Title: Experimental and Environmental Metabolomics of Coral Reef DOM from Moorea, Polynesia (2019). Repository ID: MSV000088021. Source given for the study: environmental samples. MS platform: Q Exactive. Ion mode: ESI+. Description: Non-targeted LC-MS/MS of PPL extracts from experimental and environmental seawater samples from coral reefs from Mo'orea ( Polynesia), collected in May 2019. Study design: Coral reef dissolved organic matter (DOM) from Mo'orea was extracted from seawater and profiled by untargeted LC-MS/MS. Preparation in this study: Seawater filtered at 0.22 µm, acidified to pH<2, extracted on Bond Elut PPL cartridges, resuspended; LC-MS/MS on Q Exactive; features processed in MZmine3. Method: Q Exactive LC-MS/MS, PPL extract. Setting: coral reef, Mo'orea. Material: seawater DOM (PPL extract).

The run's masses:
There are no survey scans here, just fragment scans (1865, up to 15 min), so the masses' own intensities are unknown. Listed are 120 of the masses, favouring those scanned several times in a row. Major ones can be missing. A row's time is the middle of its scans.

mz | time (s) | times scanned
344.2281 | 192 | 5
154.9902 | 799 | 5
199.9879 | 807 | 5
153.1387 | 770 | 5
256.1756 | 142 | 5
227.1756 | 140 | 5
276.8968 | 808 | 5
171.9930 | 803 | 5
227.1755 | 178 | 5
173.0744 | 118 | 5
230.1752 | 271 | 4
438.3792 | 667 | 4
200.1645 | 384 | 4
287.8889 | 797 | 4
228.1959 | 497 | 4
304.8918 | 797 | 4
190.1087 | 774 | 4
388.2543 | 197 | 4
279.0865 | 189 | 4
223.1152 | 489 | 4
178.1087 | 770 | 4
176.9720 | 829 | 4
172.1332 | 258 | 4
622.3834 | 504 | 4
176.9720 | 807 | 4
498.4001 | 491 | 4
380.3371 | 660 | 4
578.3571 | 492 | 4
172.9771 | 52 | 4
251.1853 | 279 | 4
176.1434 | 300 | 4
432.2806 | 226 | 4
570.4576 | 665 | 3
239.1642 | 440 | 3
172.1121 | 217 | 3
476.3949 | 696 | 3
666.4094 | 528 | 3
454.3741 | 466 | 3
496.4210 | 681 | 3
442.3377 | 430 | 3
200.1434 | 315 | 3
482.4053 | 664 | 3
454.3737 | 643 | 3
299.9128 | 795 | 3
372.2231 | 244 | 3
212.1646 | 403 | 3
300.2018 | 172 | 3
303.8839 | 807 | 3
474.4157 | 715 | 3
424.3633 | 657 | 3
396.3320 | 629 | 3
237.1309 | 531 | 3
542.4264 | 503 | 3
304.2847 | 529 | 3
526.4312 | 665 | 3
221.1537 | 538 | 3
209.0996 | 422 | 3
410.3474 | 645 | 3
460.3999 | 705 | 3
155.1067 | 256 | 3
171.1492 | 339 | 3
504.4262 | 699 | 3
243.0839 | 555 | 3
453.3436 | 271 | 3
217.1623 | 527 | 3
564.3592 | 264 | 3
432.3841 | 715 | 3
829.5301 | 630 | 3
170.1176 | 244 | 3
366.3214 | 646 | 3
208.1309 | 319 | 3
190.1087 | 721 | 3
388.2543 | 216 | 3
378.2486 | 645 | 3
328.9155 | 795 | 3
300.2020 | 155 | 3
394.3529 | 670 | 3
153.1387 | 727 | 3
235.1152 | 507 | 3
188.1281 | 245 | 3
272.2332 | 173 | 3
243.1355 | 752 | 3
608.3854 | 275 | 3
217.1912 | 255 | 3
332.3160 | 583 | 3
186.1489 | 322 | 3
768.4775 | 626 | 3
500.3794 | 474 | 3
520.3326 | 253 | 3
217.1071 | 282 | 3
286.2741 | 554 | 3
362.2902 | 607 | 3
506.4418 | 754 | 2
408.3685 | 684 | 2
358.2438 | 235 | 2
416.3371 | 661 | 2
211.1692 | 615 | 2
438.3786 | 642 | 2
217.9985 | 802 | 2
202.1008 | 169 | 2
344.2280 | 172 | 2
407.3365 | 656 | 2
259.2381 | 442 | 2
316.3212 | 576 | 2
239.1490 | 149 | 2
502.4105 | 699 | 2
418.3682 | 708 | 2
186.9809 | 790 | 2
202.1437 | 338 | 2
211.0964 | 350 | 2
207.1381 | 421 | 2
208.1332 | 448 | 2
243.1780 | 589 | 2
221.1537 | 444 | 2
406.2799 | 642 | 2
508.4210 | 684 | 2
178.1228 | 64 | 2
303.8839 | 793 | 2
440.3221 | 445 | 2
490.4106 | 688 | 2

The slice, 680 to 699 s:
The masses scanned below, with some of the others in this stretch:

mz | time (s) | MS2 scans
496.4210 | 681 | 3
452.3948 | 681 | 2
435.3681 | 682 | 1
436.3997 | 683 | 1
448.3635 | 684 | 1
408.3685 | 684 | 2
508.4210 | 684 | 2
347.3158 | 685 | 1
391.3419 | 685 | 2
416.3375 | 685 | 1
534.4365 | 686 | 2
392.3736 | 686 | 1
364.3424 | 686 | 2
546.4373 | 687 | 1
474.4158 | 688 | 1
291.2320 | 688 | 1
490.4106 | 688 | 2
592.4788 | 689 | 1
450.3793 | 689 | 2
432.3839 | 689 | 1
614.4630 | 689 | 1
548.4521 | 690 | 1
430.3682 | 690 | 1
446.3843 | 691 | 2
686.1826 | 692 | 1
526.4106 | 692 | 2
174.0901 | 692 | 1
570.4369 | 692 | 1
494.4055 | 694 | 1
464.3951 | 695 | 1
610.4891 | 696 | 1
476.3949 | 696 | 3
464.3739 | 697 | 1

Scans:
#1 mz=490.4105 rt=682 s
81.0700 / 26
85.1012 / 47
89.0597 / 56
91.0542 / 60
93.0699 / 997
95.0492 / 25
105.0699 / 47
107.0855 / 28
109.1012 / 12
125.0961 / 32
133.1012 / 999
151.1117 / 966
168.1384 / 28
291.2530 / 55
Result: Composition C27H56NO6+; not identified further. Another ion of the same compound would help confirm this. Estimated probability 0.93.
Annotated peaks: 291.2530 = C16H35O4+ | 151.1117 = C10H15O+ | 133.1012 = C10H13+ | 105.0699 = C8H9+ | 93.0699 = C7H9+ | 91.0542 = C7H7+ | 85.1012 = C6H13+

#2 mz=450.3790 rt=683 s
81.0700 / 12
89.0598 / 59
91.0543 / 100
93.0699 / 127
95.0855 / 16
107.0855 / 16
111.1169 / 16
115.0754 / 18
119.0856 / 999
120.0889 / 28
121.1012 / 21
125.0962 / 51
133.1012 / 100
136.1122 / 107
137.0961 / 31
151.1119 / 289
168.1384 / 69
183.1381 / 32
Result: C24H52NO6+; most likely C24H48O6 as [M+NH4]+. No structure assigned. Estimated probability 0.91. Likely class: Fatty Acyls. This scan alone may not settle the call.
Chance of each structure for C24H48O6 [M+NH4]+: 2-[2-[2-(2-hydroxyethoxy)ethoxy]ethoxy]ethyl hexadecanoate, CCCCCCCCCCCCCCCC(=O)OCCOCCOCCOCCO, p=0.42 | something else, p=0.58
Annotated peaks: 168.1384 = C10H18NO+ | 151.1119 = C10H15O+ | 133.1012 = C10H13+ | 125.0962 = C8H13O+ | 119.0856 = C9H11+ | 93.0699 = C7H9+ | 91.0543 = C7H7+

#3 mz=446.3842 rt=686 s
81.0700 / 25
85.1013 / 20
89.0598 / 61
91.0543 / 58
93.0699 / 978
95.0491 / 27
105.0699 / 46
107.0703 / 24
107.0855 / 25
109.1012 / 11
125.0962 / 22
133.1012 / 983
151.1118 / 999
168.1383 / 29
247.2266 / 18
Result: C25H52NO5+; most likely C25H48O5 as [M+NH4]+. No structure assigned. This scan alone may not settle the call. Estimated probability 0.72.
Annotated peaks: 151.1118 = C10H15O+ | 133.1012 = C10H13+ | 105.0699 = C8H9+ | 93.0699 = C7H9+ | 91.0543 = C7H7+

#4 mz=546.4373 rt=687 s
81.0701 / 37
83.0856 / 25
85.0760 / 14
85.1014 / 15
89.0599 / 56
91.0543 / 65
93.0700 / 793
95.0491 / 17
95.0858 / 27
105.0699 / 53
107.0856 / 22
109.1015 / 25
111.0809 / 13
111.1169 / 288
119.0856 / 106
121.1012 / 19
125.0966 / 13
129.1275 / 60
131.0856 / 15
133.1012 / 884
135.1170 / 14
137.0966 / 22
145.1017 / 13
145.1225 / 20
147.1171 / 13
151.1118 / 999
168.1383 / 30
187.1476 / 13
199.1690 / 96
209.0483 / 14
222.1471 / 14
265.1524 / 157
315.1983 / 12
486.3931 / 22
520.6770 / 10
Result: Tentative composition C30H60NO7+. Estimated probability 0.64.
Annotated peaks: 199.1690 = C12H23O2+ | 151.1118 = C10H15O+ | 133.1012 = C10H13+ | 129.1275 = C8H17O+ | 119.0856 = C9H11+ | 111.1169 = C8H15+ | 105.0699 = C8H9+ | 93.0700 = C7H9+ | 91.0543 = C7H7+

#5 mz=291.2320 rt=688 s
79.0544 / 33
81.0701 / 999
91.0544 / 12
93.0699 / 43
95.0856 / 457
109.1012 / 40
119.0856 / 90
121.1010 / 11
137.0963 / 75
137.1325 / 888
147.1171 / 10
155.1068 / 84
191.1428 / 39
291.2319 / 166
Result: Composition C19H31O2+; not identified further. Estimated probability 1.00.
Annotated peaks: 291.2319 = precursor | 155.1068 = C9H15O2+ | 137.1325 = C10H17+ | 137.0963 = C9H13O+ | 119.0856 = C9H11+ | 95.0856 = C7H11+ | 93.0699 = C7H9+ | 81.0701 = C6H9+

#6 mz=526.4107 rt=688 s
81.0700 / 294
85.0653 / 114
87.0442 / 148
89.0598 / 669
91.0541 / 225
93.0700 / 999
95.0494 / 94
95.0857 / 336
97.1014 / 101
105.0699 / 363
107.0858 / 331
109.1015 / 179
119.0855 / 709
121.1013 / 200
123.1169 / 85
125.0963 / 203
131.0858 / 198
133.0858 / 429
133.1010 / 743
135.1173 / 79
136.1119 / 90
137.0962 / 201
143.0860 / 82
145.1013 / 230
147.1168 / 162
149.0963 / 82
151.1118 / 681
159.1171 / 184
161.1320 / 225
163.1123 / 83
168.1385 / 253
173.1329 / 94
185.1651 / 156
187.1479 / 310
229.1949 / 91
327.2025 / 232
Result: Tentative composition C30H56NO6+. This scan alone may not settle the call. Estimated probability 0.79.
Annotated peaks: 229.1949 = C17H25+ | 187.1479 = C14H19+ | 173.1329 = C13H17+ | 168.1385 = C10H18NO+ | 163.1123 = C11H15O+ | 161.1320 = C12H17+ | 159.1171 = C12H15+ | 151.1118 = C10H15O+ | 149.0963 = C10H13O+ | 147.1168 = C11H15+ | 145.1013 = C11H13+ | 143.0860 = C11H11+ | 137.0962 = C9H13O+ | 135.1173 = C10H15+ | 133.1010 = C10H13+ | 131.0858 = C10H11+ | 125.0963 = C8H13O+ | 123.1169 = C9H15+ | 121.1013 = C9H13+ | 119.0855 = C9H11+ | 109.1015 = C8H13+ | 107.0858 = C8H11+ | 105.0699 = C8H9+ | 97.1014 = C7H13+ | 95.0857 = C7H11+ | 95.0494 = C6H7O+ | 93.0700 = C7H9+ | 91.0541 = C7H7+ | 87.0442 = C4H7O2+ | 85.0653 = C5H9O+ | 81.0700 = C6H9+

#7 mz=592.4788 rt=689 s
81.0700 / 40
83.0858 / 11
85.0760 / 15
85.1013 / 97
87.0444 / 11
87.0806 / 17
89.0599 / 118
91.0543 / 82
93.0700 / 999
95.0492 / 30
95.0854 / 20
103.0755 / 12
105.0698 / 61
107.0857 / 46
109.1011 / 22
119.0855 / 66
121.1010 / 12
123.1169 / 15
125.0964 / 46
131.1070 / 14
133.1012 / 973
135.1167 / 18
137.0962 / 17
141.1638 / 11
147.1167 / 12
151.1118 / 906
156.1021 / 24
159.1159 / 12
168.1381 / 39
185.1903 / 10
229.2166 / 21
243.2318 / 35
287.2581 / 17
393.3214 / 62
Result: Formula candidates: C32H66NO8+ 0.88. If right, neutral C32H62O8, [M+NH4]+. Under C32H66NO8+: peaks explained: 393.3214 C21H45O6+, 151.1118 C10H15O+, 133.1012 C10H13+, 125.0964 C8H13O+, 119.0855 C9H11+, 107.0857 C8H11+, 105.0698 C8H9+, 93.0700 C7H9+, 91.0543 C7H7+, 85.1013 C6H13+, 81.0700 C6H9+.

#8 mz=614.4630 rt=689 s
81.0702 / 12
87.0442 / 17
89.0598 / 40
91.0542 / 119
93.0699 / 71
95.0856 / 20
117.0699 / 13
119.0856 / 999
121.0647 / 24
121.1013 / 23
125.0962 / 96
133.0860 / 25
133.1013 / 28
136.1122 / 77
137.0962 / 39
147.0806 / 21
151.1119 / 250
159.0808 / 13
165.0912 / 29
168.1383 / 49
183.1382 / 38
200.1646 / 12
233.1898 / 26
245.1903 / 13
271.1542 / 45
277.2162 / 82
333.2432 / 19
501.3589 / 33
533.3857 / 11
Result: C34H64NO8+; most likely C34H60O8 as [M+NH4]+. No structure assigned. This scan alone may not settle the call. Estimated probability 0.89.
Annotated peaks: 277.2162 = C18H29O2+ | 271.1542 = C14H23O5+ | 168.1383 = C10H18NO+ | 151.1119 = C10H15O+ | 125.0962 = C8H13O+ | 119.0856 = C9H11+ | 93.0699 = C7H9+ | 91.0542 = C7H7+

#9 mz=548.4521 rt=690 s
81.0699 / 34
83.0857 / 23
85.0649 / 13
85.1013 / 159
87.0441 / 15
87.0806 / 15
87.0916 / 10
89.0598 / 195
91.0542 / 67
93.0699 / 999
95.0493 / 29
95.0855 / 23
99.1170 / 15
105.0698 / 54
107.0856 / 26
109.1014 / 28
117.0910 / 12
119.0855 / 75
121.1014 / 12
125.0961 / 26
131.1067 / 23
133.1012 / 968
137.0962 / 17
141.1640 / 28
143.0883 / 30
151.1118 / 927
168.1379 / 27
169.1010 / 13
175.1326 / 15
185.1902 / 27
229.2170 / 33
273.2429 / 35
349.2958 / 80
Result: Tentative composition C30H62NO7+. Another ion of the same compound would help confirm this. Estimated probability 0.57.
Annotated peaks: 349.2958 = C19H41O5+ | 151.1118 = C10H15O+ | 133.1012 = C10H13+ | 119.0855 = C9H11+ | 105.0698 = C8H9+ | 93.0699 = C7H9+ | 91.0542 = C7H7+ | 85.1013 = C6H13+

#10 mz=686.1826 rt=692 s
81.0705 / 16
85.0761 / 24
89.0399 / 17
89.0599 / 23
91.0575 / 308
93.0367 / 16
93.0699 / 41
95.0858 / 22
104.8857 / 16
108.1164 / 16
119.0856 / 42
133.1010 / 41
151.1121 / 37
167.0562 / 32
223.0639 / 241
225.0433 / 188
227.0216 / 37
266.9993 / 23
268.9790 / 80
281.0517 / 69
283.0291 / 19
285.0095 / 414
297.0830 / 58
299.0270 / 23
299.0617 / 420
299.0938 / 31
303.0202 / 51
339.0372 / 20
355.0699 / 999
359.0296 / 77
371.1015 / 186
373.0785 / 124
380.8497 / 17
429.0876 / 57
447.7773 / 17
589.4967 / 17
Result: Likely siloxane background ion. Estimated probability 0.95.

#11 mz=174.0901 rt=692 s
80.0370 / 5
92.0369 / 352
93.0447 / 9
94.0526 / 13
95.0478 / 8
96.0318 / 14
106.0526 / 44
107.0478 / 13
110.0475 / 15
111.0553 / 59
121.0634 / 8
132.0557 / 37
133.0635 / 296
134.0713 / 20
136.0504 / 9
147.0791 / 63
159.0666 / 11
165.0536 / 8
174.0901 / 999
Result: Neutral losses: HCN to 147.0791. Small ions: 134.0713 C7H8N3+, 132.0557 C7H6N3+.

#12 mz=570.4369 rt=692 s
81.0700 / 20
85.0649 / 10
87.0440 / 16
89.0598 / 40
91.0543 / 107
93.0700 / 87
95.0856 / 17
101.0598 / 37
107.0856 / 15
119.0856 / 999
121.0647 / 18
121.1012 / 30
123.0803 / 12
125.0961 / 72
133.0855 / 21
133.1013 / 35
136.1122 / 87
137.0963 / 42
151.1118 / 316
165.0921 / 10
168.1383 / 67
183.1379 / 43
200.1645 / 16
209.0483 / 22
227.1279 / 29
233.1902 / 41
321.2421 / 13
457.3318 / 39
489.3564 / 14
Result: Formula candidates: C32H60NO7+ 0.89. Under C32H60NO7+: fragment formulas: 233.1902 C16H25O+, 183.1379 C11H19O2+, 168.1383 C10H18NO+, 151.1118 C10H15O+, 137.0963 C9H13O+, 125.0961 C8H13O+, 119.0856 C9H11+, 93.0700 C7H9+, 91.0543 C7H7+.

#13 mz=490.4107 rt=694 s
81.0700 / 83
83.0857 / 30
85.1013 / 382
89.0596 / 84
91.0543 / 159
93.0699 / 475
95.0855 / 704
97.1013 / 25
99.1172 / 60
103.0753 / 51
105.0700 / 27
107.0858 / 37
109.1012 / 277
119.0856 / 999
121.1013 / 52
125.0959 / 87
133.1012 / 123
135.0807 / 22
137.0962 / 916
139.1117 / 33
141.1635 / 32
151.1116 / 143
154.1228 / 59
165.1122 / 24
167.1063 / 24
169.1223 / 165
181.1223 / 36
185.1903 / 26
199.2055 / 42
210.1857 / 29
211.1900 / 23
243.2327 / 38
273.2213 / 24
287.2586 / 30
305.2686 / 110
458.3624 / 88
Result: Composition C27H56NO6+; not identified further. Another ion of the same compound would help confirm this. Estimated probability 0.91.
Annotated peaks: 305.2686 = C17H37O4+ | 199.2055 = C13H27O+ | 169.1223 = C10H17O2+ | 154.1228 = C9H16NO+ | 151.1116 = C10H15O+ | 137.0962 = C9H13O+ | 133.1012 = C10H13+ | 125.0959 = C8H13O+ | 121.1013 = C9H13+ | 119.0856 = C9H11+ | 109.1012 = C8H13+ | 103.0753 = C5H11O2+ | 99.1172 = C7H15+ | 95.0855 = C7H11+ | 93.0699 = C7H9+ | 91.0543 = C7H7+ | 85.1013 = C6H13+ | 81.0700 = C6H9+

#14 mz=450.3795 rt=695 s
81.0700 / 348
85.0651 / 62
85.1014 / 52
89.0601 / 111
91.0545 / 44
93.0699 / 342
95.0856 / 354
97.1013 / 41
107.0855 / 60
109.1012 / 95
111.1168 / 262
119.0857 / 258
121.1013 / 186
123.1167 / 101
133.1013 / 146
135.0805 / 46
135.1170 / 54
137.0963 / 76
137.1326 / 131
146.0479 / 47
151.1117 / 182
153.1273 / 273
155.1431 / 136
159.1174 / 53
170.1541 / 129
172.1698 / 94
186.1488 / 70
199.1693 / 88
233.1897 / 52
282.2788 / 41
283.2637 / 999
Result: C24H52NO6+; most likely C24H48O6 as [M+NH4]+. No structure assigned. Estimated probability 0.91. Likely class: Fatty Acyls. This scan alone may not settle the call.
Chance of each structure for C24H48O6 [M+NH4]+: 2-[2-[2-(2-hydroxyethoxy)ethoxy]ethoxy]ethyl hexadecanoate, CCCCCCCCCCCCCCCC(=O)OCCOCCOCCOCCO, p=0.42 | something else, p=0.58
Annotated peaks: 233.1897 = C16H25O+ | 199.1693 = C12H23O2+ | 186.1488 = C10H20NO2+ | 172.1698 = C10H22NO+ | 170.1541 = C10H20NO+ | 159.1174 = C12H15+ | 155.1431 = C10H19O+ | 153.1273 = C10H17O+ | 151.1117 = C10H15O+ | 137.1326 = C10H17+ | 137.0963 = C9H13O+ | 135.1170 = C10H15+ | 135.0805 = C9H11O+ | 133.1013 = C10H13+ | 123.1167 = C9H15+ | 121.1013 = C9H13+ | 119.0857 = C9H11+ | 111.1168 = C8H15+ | 109.1012 = C8H13+ | 107.0855 = C8H11+ | 97.1013 = C7H13+ | 95.0856 = C7H11+ | 93.0699 = C7H9+ | 91.0545 = C7H7+ | 85.1014 = C6H13+ | 85.0651 = C5H9O+ | 81.0700 = C6H9+

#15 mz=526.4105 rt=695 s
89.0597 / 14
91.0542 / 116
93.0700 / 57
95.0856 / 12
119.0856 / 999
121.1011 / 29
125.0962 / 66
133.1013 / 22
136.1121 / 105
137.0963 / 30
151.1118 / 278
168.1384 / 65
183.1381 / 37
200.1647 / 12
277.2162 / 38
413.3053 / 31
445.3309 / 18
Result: Tentative composition C30H56NO6+. This scan alone may not settle the call. Estimated probability 0.81.
Annotated peaks: 168.1384 = C10H18NO+ | 151.1118 = C10H15O+ | 125.0962 = C8H13O+ | 119.0856 = C9H11+ | 93.0700 = C7H9+ | 91.0542 = C7H7+

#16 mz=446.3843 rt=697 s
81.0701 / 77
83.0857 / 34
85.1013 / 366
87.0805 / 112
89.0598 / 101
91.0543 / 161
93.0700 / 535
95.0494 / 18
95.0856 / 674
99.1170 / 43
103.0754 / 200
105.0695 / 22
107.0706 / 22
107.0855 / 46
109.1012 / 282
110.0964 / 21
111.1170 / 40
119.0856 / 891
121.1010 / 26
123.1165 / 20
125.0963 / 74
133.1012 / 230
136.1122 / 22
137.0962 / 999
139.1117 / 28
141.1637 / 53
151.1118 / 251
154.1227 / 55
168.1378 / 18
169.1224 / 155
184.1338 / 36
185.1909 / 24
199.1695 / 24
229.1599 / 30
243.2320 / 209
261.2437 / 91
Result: C25H52NO5+; most likely C25H48O5 as [M+NH4]+. No structure assigned. Estimated probability 0.77.
Annotated peaks: 243.2320 = C15H31O2+ | 169.1224 = C10H17O2+ | 154.1227 = C9H16NO+ | 151.1118 = C10H15O+ | 141.1637 = C10H21+ | 137.0962 = C9H13O+ | 133.1012 = C10H13+ | 125.0963 = C8H13O+ | 119.0856 = C9H11+ | 109.1012 = C8H13+ | 107.0855 = C8H11+ | 103.0754 = C5H11O2+ | 99.1170 = C7H15+ | 95.0856 = C7H11+ | 93.0700 = C7H9+ | 91.0543 = C7H7+ | 87.0805 = C5H11O+ | 85.1013 = C6H13+ | 81.0701 = C6H9+

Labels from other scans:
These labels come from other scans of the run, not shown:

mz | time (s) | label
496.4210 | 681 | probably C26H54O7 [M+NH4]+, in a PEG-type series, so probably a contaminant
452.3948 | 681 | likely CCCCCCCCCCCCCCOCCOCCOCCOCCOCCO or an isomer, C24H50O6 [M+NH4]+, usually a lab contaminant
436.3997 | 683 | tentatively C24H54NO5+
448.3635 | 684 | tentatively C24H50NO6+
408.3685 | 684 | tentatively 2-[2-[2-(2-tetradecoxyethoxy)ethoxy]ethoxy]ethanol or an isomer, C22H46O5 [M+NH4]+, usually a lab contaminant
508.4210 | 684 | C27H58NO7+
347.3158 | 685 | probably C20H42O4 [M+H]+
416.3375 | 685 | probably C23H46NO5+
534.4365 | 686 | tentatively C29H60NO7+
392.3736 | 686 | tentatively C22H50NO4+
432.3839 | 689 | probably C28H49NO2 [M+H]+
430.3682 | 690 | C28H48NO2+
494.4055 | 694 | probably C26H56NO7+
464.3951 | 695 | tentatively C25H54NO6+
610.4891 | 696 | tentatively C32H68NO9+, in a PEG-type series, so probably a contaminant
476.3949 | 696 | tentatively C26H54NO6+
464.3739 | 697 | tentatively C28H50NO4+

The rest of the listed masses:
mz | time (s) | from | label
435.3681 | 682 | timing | probably [M+H]+ of the molecule that gives 452.3948 (likely CCCCCCCCCCCCCCOCCOCCOCCOCCOCCO or an isomer), usually a lab contaminant
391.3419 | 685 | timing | probably [M+H]+ of the molecule that gives 408.3685 (C22H46O5), usually a lab contaminant
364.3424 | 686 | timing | probably [M+NH4]+ of the molecule that gives 347.3158 (C20H42O4)
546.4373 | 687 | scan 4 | tentatively C30H60NO7+
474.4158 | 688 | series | probably an ethoxylated polymer, one of a series with steps of C2H4O
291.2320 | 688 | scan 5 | C19H31O2+
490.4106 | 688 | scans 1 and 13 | probably C27H56NO6+
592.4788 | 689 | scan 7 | no label
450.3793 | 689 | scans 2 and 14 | probably C24H48O6 [M+NH4]+
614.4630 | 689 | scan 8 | probably C34H60O8 [M+NH4]+
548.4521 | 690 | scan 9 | tentatively C30H62NO7+
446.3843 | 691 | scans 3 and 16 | probably C25H48O5 [M+NH4]+
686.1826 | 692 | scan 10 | probably a siloxane background ion
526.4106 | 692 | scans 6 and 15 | tentatively C30H56NO6+
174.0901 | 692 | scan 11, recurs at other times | no label (perhaps background, or a peak's tail)
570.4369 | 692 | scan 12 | no label

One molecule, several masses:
- At 681 s, 2 masses probably come from one molecule, likely CCCCCCCCCCCCCCOCCOCCOCCOCCOCCO or an isomer (C24H50O6), usually a lab contaminant: 452.3948 [M+NH4]+ and 435.3681 [M+H]+.
- At 684 s, 2 masses probably come from one molecule, tentatively 2-[2-[2-(2-tetradecoxyethoxy)ethoxy]ethoxy]ethanol or an isomer (C22H46O5), usually a lab contaminant: 408.3685 [M+NH4]+ and 391.3419 [M+H]+.
- At 685 s, 2 masses probably come from one molecule, C20H42O4: 347.3158 [M+H]+ and 364.3424 [M+NH4]+.